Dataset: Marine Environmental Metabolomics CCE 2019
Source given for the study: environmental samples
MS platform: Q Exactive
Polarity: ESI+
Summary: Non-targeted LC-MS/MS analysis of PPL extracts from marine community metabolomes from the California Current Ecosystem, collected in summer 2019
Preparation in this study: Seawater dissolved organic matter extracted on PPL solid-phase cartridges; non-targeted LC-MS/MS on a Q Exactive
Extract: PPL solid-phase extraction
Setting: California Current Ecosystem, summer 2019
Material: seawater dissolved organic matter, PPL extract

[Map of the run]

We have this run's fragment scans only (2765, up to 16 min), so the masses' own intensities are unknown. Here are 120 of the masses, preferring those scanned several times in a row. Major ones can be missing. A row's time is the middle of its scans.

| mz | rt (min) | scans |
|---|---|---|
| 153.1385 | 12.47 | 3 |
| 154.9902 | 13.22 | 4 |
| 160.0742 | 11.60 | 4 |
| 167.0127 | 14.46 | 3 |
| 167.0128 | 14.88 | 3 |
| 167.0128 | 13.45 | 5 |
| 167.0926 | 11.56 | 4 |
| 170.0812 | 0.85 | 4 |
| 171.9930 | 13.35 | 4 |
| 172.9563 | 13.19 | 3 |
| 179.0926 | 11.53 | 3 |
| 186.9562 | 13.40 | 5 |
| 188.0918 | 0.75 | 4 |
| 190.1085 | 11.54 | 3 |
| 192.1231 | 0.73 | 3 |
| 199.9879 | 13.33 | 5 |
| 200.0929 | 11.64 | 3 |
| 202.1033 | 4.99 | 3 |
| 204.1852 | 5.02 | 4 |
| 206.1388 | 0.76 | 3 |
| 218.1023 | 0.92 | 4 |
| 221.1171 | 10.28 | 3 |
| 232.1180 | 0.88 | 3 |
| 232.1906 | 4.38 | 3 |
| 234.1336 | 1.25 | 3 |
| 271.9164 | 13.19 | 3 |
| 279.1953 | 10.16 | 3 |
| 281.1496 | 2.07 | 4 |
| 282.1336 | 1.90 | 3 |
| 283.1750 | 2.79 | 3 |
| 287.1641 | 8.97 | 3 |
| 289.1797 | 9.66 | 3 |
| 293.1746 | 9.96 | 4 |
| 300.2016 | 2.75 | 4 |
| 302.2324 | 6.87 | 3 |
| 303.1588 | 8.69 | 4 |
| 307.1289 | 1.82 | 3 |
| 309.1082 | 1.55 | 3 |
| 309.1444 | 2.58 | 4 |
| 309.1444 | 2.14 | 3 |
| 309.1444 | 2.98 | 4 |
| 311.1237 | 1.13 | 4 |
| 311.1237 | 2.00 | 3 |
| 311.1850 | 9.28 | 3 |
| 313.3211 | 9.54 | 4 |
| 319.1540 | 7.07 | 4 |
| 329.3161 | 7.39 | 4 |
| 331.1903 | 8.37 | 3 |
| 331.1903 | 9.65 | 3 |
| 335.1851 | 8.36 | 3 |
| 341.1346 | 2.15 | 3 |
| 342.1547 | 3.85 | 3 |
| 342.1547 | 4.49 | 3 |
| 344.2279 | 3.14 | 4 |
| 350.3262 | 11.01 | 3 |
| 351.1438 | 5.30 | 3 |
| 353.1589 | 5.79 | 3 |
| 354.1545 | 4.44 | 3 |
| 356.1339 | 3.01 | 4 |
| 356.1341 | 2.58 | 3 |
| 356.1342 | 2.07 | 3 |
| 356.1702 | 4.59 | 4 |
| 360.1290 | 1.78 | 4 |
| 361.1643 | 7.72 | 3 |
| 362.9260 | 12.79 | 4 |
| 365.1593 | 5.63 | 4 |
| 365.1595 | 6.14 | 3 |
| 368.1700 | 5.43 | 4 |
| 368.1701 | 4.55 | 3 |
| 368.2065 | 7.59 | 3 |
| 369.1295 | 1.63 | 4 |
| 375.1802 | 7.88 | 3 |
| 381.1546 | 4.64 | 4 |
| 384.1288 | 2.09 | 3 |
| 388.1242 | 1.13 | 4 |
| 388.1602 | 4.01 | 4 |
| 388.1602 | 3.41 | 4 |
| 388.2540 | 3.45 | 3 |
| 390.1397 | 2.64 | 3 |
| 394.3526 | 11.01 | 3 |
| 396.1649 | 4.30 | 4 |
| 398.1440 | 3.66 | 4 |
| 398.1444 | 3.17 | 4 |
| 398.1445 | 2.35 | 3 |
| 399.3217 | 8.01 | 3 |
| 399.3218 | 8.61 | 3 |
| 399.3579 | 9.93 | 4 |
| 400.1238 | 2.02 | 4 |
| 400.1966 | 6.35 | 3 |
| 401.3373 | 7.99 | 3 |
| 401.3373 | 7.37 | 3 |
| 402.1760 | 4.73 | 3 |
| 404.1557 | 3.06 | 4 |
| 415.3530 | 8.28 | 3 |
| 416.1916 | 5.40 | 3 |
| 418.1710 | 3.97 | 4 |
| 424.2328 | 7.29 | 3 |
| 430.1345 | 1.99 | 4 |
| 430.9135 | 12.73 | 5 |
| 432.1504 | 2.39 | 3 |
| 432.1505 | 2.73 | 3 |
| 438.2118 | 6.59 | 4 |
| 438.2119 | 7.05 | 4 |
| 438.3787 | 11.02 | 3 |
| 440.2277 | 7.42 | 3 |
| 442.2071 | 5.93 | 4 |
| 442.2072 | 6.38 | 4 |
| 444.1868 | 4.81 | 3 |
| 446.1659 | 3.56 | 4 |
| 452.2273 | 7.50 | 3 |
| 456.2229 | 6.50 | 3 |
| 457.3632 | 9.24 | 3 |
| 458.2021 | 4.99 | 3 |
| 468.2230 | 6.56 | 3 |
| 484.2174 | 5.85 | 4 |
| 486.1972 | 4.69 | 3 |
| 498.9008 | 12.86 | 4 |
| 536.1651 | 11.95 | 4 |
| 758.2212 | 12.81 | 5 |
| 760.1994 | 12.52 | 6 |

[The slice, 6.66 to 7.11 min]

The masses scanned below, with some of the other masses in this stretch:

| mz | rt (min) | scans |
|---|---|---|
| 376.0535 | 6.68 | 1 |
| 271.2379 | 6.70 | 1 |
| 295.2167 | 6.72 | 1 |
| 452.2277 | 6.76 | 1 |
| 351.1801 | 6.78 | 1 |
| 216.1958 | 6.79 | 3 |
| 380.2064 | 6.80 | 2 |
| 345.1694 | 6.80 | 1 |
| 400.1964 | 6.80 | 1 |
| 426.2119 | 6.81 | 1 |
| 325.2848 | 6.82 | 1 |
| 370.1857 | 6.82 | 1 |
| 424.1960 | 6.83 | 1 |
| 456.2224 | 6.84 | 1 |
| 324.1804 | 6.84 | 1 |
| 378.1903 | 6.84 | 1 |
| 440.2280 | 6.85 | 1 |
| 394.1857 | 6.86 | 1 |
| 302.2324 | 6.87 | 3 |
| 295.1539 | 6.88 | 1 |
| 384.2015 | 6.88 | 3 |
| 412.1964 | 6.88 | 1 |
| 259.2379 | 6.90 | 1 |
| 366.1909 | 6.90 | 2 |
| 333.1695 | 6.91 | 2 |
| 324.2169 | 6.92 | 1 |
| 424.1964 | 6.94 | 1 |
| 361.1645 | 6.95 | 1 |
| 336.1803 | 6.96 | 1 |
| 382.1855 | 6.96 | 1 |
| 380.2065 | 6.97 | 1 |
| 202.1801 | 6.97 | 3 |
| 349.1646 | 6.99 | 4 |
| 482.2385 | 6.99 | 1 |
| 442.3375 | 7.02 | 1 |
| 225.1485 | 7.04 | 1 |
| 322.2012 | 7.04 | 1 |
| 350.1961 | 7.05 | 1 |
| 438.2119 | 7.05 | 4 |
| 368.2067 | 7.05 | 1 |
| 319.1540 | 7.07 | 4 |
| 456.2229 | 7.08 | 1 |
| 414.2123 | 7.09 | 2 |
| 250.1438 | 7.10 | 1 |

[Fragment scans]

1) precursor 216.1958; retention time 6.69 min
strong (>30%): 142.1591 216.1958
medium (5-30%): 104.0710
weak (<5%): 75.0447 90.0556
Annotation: Ion C12H26NO2+, likely [M+H]+ of C12H25NO2; structure open.
Peak assignments:
216.1958 = C12H26NO2+ (precursor)
142.1591 = C9H20N+ (loss of C3H6O2)
104.0710 = C4H10NO2+

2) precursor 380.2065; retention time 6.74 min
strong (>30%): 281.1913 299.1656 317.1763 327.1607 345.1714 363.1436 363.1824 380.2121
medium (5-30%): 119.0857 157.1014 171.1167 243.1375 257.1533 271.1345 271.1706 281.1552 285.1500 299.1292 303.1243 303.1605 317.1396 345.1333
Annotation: Ion C20H30NO6+, likely [M+NH4]+ of C20H26O6; structure open.
Peak assignments:
380.2121 = C20H30NO6+ (precursor)
363.1824 = C20H27O6+ (loss of NH3)
345.1714 = C20H25O5+ (loss of H2O + NH3)
327.1607 = C20H23O4+ (loss of 2 H2O + NH3)
317.1763 = C19H25O4+ (loss of CH5NO2)
317.1396 = C18H21O5+
303.1605 = C18H23O4+ (loss of C2H7NO2)
303.1243 = C17H19O5+
299.1656 = C19H23O3+
299.1292 = C18H19O4+
285.1500 = C18H21O3+
281.1552 = C19H21O2+
271.1706 = C18H23O2+
271.1345 = C17H19O3+
171.1167 = C13H15+
157.1014 = C12H13+
119.0857 = C9H11+

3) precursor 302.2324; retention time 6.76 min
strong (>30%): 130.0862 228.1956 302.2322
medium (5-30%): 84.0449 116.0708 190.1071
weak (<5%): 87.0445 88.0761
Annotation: Ion formula C16H32NO4+; adduct and structure open.
Peak assignments:
302.2322 = C16H32NO4+ (precursor)
190.1071 = C8H16NO4+
130.0862 = C6H12NO2+
116.0708 = C5H10NO2+
84.0449 = C4H6NO+

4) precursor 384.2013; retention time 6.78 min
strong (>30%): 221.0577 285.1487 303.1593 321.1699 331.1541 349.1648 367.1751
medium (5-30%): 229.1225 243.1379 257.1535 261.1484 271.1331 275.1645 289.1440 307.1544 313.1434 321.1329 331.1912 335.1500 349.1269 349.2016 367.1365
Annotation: Ion C19H30NO7+, likely [M+NH4]+ of C19H26O7; structure open.
Peak assignments:
367.1751 = C19H27O7+ (loss of NH3)
349.1648 = C19H25O6+ (loss of H2O + NH3)
335.1500 = C18H23O6+
331.1541 = C19H23O5+ (loss of 2 H2O + NH3)
321.1699 = C18H25O5+ (loss of CH5NO2)
313.1434 = C19H21O4+
307.1544 = C17H23O5+ (loss of C2H7NO2)
303.1593 = C18H23O4+
289.1440 = C17H21O4+
285.1487 = C18H21O3+
275.1645 = C17H23O3+
271.1331 = C17H19O3+
257.1535 = C17H21O2+
243.1379 = C16H19O2+

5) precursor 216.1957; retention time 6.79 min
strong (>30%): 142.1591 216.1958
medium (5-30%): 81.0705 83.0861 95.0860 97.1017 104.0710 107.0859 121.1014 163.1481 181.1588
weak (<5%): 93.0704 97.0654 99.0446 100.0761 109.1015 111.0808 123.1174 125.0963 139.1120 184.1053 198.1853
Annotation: Ion formula C12H26NO2+; adduct and structure open. A better scan would help confirm this.
Peak assignments:
216.1958 = C12H26NO2+ (precursor)
198.1853 = C12H24NO+ (loss of H2O)
181.1588 = C12H21O+ (loss of H2O + NH3)
163.1481 = C12H19+ (loss of 2 H2O + NH3)
142.1591 = C9H20N+ (loss of C3H6O2)
121.1014 = C9H13+
111.0808 = C7H11O+
107.0859 = C8H11+
104.0710 = C4H10NO2+
97.1017 = C7H13+
97.0654 = C6H9O+
95.0860 = C7H11+
93.0704 = C7H9+
83.0861 = C6H11+
81.0705 = C6H9+

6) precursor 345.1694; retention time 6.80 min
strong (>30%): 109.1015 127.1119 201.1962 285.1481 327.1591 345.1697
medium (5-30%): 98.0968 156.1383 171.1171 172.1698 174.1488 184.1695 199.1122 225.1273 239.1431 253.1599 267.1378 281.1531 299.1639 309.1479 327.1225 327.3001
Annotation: Ion formula C20H25O5+; adduct and structure open.

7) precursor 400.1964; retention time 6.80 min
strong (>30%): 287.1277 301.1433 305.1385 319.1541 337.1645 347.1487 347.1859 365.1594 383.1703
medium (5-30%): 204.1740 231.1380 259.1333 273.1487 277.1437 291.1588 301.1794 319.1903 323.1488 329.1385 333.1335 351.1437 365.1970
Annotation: Ion C19H30NO8+, likely [M+NH4]+ of C19H26O8; structure open.
Peak assignments:
383.1703 = C19H27O8+ (loss of NH3)
337.1645 = C18H25O6+ (loss of CH5NO2)
333.1335 = C18H21O6+
329.1385 = C19H21O5+
319.1541 = C18H23O5+
305.1385 = C17H21O5+
287.1277 = C17H19O4+
277.1437 = C16H21O4+
273.1487 = C17H21O3+
259.1333 = C16H19O3+
231.1380 = C15H19O2+

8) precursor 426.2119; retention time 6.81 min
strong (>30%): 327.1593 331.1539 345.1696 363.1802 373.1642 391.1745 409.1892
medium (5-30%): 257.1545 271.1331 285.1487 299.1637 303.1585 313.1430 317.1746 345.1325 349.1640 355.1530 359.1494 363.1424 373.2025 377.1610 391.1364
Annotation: Ion C21H32NO8+, likely [M+NH4]+ of C21H28O8; structure open.

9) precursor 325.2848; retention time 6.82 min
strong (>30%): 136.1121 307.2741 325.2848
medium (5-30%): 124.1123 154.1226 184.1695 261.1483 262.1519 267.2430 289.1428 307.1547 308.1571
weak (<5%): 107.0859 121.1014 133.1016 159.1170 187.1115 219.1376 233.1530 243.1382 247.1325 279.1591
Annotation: Ion C19H37N2O2+, likely [M+H]+ of C19H36N2O2; structure open.

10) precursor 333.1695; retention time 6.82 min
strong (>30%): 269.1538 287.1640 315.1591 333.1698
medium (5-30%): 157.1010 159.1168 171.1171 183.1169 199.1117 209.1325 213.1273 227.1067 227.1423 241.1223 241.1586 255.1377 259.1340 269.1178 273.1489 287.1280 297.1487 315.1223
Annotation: Ion formula C19H25O5+; adduct and structure open.
Peak assignments:
333.1698 = C19H25O5+ (precursor)
315.1591 = C19H23O4+ (loss of H2O)
297.1487 = C19H21O3+ (loss of 2 H2O)
287.1280 = C17H19O4+ (loss of C2H6O)
273.1489 = C17H21O3+ (loss of C2H4O2)
269.1538 = C18H21O2+ (loss of CH2O2 + H2O)
269.1178 = C17H17O3+
259.1340 = C16H19O3+ (loss of C3H6O2)
241.1586 = C17H21O+ (loss of C2H4O4)
241.1223 = C16H17O2+ (loss of C3H8O3)
227.1067 = C15H15O2+
213.1273 = C15H17O+
209.1325 = C16H17+
199.1117 = C14H15O+
183.1169 = C14H15+
171.1171 = C13H15+
159.1168 = C12H15+
157.1010 = C12H13+

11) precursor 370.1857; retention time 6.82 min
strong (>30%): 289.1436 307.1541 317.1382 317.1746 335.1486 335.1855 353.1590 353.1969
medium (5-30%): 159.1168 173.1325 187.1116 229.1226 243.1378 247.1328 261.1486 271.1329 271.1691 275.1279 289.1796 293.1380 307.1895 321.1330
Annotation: Ion C18H28NO7+, likely [M+NH4]+ of C18H24O7; structure open.

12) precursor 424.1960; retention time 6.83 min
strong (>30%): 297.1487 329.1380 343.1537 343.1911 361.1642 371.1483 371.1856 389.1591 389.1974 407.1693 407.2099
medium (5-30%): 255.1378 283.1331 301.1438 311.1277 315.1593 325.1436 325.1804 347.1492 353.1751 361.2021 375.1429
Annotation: Ion C21H30NO8+, likely [M+NH4]+ of C21H26O8; structure open.

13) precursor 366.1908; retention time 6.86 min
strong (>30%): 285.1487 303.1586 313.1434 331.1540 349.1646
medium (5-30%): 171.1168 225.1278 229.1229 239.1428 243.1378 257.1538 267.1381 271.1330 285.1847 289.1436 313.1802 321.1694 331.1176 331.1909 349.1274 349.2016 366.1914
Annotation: Ion C19H28NO6+, likely [M+NH4]+ of C19H24O6; structure open.
Peak assignments:
366.1914 = C19H28NO6+ (precursor)
349.1646 = C19H25O6+ (loss of NH3)
331.1540 = C19H23O5+ (loss of H2O + NH3)
313.1434 = C19H21O4+ (loss of 2 H2O + NH3)
289.1436 = C17H21O4+ (loss of C2H7NO2)
285.1487 = C18H21O3+
271.1330 = C17H19O3+
267.1381 = C18H19O2+
257.1538 = C17H21O2+
243.1378 = C16H19O2+
229.1229 = C15H17O2+
225.1278 = C16H17O+
171.1168 = C13H15+

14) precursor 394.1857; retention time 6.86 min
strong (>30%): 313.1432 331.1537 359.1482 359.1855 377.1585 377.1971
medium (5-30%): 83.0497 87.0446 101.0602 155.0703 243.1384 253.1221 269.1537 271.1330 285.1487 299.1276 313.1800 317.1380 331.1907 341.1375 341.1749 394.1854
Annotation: Ion C20H28NO7+, likely [M+NH4]+ of C20H24O7; structure open.

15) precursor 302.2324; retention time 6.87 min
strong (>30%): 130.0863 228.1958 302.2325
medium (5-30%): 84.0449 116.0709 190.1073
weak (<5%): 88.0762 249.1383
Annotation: Ion formula C16H32NO4+; adduct and structure open.
Peak assignments:
302.2325 = C16H32NO4+ (precursor)
228.1958 = C13H26NO2+ (loss of C3H6O2)
190.1073 = C8H16NO4+
130.0863 = C6H12NO2+
116.0709 = C5H10NO2+
84.0449 = C4H6NO+

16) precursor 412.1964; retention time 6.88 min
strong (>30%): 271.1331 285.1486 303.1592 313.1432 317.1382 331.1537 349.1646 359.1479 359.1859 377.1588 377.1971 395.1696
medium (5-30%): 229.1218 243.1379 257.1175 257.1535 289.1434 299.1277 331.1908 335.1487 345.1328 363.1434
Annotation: Ion C20H30NO8+, likely [M+NH4]+ of C20H26O8; structure open.

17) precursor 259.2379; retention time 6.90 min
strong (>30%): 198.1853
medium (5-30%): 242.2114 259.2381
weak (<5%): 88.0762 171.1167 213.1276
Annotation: Ion C14H31N2O2+, likely [M+H]+ of C14H30N2O2; structure open.
Structure candidates for C14H30N2O2 [M+H]+, most likely first:
N-[2-(2-hydroxyethylamino)ethyl]decanamide, CCCCCCCCCC(=O)NCCNCCO: 0.15
none of these: 0.85
Peak assignments:
259.2381 = C14H31N2O2+ (precursor)
242.2114 = C14H28NO2+ (loss of NH3)
198.1853 = C12H24NO+ (loss of C2H7NO)

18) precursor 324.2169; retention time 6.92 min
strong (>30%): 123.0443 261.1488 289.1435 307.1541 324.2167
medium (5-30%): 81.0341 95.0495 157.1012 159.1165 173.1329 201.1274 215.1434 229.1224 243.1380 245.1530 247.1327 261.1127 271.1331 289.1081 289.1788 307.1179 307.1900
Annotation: Ion formula probably C18H30NO4+.
Peak assignments:
324.2167 = C18H30NO4+ (precursor)
261.1488 = C16H21O3+
243.1380 = C16H19O2+
229.1224 = C15H17O2+
215.1434 = C15H19O+
173.1329 = C13H17+
159.1165 = C12H15+
157.1012 = C12H13+
123.0443 = C7H7O2+
95.0495 = C6H7O+
81.0341 = C5H5O+

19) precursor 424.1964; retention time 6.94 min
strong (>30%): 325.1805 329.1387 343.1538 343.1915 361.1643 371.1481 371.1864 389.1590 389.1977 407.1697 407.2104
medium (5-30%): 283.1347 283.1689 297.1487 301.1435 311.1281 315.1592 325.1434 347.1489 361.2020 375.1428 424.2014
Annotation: Ion C21H30NO8+, likely [M+NH4]+ of C21H26O8; structure open.

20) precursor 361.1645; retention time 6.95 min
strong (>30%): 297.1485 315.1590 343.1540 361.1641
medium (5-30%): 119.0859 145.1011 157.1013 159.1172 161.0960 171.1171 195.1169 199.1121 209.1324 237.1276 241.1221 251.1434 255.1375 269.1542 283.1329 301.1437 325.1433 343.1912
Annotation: Ion C20H25O6+, likely [M+H]+ of C20H24O6; structure open.
Peak assignments:
361.1641 = C20H25O6+ (precursor)
343.1540 = C20H23O5+ (loss of H2O)
301.1437 = C18H21O4+ (loss of C2H4O2)
297.1485 = C19H21O3+ (loss of CH2O2 + H2O)
283.1329 = C18H19O3+ (loss of C2H6O3)
269.1542 = C18H21O2+ (loss of C2H4O4)
251.1434 = C18H19O+
237.1276 = C17H17O+
209.1324 = C16H17+
199.1121 = C14H15O+
195.1169 = C15H15+
171.1171 = C13H15+
161.0960 = C11H13O+
159.1172 = C12H15+
157.1013 = C12H13+
145.1011 = C11H13+
119.0859 = C9H11+

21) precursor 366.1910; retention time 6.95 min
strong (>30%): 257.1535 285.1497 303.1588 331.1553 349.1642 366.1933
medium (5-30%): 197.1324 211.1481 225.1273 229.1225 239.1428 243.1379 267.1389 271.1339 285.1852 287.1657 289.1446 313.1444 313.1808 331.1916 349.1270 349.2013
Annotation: Ion C19H28NO6+, likely [M+NH4]+ of C19H24O6; structure open.

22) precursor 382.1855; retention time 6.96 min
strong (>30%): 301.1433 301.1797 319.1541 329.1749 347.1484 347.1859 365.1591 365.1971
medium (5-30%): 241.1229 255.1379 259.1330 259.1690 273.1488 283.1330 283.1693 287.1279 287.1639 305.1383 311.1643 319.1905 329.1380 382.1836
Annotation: Ion C19H28NO7+, likely [M+NH4]+ of C19H24O7; structure open.

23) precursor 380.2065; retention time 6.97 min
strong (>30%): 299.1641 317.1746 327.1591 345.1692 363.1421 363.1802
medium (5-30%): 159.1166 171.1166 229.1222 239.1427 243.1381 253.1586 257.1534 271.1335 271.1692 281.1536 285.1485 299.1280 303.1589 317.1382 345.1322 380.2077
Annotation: Ion C20H30NO6+, likely [M+NH4]+ of C20H26O6; structure open.

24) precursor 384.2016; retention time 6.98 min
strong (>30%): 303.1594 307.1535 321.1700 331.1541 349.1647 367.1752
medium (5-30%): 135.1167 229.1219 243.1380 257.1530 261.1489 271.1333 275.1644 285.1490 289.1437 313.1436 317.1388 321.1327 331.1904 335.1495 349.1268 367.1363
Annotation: Ion C19H30NO7+, likely [M+NH4]+ of C19H26O7; structure open.
Peak assignments:
367.1752 = C19H27O7+ (loss of NH3)
349.1647 = C19H25O6+ (loss of H2O + NH3)
335.1495 = C18H23O6+
331.1541 = C19H23O5+ (loss of 2 H2O + NH3)
321.1700 = C18H25O5+ (loss of CH5NO2)
317.1388 = C18H21O5+
313.1436 = C19H21O4+
303.1594 = C18H23O4+
289.1437 = C17H21O4+
285.1490 = C18H21O3+
275.1644 = C17H23O3+
271.1333 = C17H19O3+
261.1489 = C16H21O3+
243.1380 = C16H19O2+
135.1167 = C10H15+

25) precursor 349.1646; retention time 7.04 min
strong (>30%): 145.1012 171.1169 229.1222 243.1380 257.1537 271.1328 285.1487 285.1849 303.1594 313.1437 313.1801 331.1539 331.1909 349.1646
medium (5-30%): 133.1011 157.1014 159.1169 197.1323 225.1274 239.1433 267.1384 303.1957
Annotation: Ion C19H25O6+, likely [M+H]+ of C19H24O6; structure open.
Peak assignments:
349.1646 = C19H25O6+ (precursor)
313.1437 = C19H21O4+ (loss of 2 H2O)
303.1594 = C18H23O4+ (loss of CH2O2)
285.1487 = C18H21O3+ (loss of CH2O2 + H2O)
271.1328 = C17H19O3+ (loss of C2H6O3)
267.1384 = C18H19O2+
257.1537 = C17H21O2+ (loss of C2H4O4)
243.1380 = C16H19O2+
239.1433 = C17H19O+
229.1222 = C15H17O2+
225.1274 = C16H17O+
197.1323 = C15H17+
171.1169 = C13H15+
159.1169 = C12H15+
157.1014 = C12H13+
145.1012 = C11H13+
133.1011 = C10H13+

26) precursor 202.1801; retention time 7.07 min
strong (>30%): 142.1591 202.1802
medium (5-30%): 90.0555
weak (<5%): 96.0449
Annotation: Ion C11H24NO2+, likely [M+H]+ of C11H23NO2; structure open.
Peak assignments:
202.1802 = C11H24NO2+ (precursor)
142.1591 = C9H20N+ (loss of C2H4O2)
90.0555 = C3H8NO2+

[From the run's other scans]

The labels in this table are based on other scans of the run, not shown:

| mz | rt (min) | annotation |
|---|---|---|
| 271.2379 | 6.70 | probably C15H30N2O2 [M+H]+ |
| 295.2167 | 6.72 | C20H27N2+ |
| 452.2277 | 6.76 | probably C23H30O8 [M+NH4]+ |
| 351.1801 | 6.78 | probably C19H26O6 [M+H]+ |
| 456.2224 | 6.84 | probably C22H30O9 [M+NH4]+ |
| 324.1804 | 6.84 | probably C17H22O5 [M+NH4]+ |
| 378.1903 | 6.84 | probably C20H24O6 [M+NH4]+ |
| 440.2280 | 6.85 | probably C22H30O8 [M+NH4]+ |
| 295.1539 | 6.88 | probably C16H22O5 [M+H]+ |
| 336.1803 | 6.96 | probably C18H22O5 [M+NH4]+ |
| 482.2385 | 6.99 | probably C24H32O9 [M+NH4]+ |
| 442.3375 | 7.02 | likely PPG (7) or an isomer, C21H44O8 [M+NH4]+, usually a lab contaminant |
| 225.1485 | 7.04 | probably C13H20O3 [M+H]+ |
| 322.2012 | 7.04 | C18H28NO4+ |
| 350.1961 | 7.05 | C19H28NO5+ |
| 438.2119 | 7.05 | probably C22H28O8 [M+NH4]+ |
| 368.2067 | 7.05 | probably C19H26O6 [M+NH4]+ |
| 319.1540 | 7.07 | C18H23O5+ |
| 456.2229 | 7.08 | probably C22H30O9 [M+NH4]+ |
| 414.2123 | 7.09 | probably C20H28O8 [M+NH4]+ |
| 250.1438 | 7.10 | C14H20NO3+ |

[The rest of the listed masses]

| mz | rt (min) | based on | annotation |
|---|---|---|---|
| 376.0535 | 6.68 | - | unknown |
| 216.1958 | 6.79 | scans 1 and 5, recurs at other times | probably C12H25NO2 [M+H]+ (perhaps background, or a peak's tail) |
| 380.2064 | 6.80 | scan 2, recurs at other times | probably C20H26O6 [M+NH4]+ (perhaps background, or a peak's tail) |
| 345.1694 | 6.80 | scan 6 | probably C20H25O5+ |
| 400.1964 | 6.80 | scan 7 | probably C19H26O8 [M+NH4]+ |
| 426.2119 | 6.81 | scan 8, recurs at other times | probably C21H28O8 [M+NH4]+ (perhaps background, or a peak's tail) |
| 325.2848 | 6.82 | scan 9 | probably C19H36N2O2 [M+H]+ |
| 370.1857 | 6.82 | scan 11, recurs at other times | probably C18H24O7 [M+NH4]+ (perhaps background, or a peak's tail) |
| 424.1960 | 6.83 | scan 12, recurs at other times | probably C21H26O8 [M+NH4]+ (perhaps background, or a peak's tail) |
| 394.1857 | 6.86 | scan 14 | probably C20H24O7 [M+NH4]+ |
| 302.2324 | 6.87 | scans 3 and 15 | C16H32NO4+ |
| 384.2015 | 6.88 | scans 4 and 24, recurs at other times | probably C19H26O7 [M+NH4]+ (perhaps background, or a peak's tail) |
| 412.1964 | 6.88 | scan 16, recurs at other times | probably C20H26O8 [M+NH4]+ (perhaps background, or a peak's tail) |
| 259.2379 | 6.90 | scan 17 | probably C14H30N2O2 [M+H]+ |
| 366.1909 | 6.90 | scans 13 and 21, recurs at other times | probably C19H24O6 [M+NH4]+ (perhaps background, or a peak's tail) |
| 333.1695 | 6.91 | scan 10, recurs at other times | C19H25O5+ (perhaps background, or a peak's tail) |
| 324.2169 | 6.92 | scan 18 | tentatively C18H30NO4+ |
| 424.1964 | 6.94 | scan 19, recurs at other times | probably C21H26O8 [M+NH4]+ (perhaps background, or a peak's tail) |
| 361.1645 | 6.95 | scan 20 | probably C20H24O6 [M+H]+ |
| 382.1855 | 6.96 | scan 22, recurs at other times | probably C19H24O7 [M+NH4]+ (perhaps background, or a peak's tail) |
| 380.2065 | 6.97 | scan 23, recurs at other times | probably C20H26O6 [M+NH4]+ (perhaps background, or a peak's tail) |
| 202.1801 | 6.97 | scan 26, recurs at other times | probably C11H23NO2 [M+H]+ (perhaps background, or a peak's tail) |
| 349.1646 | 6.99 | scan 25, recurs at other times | probably C19H24O6 [M+H]+ (perhaps background, or a peak's tail) |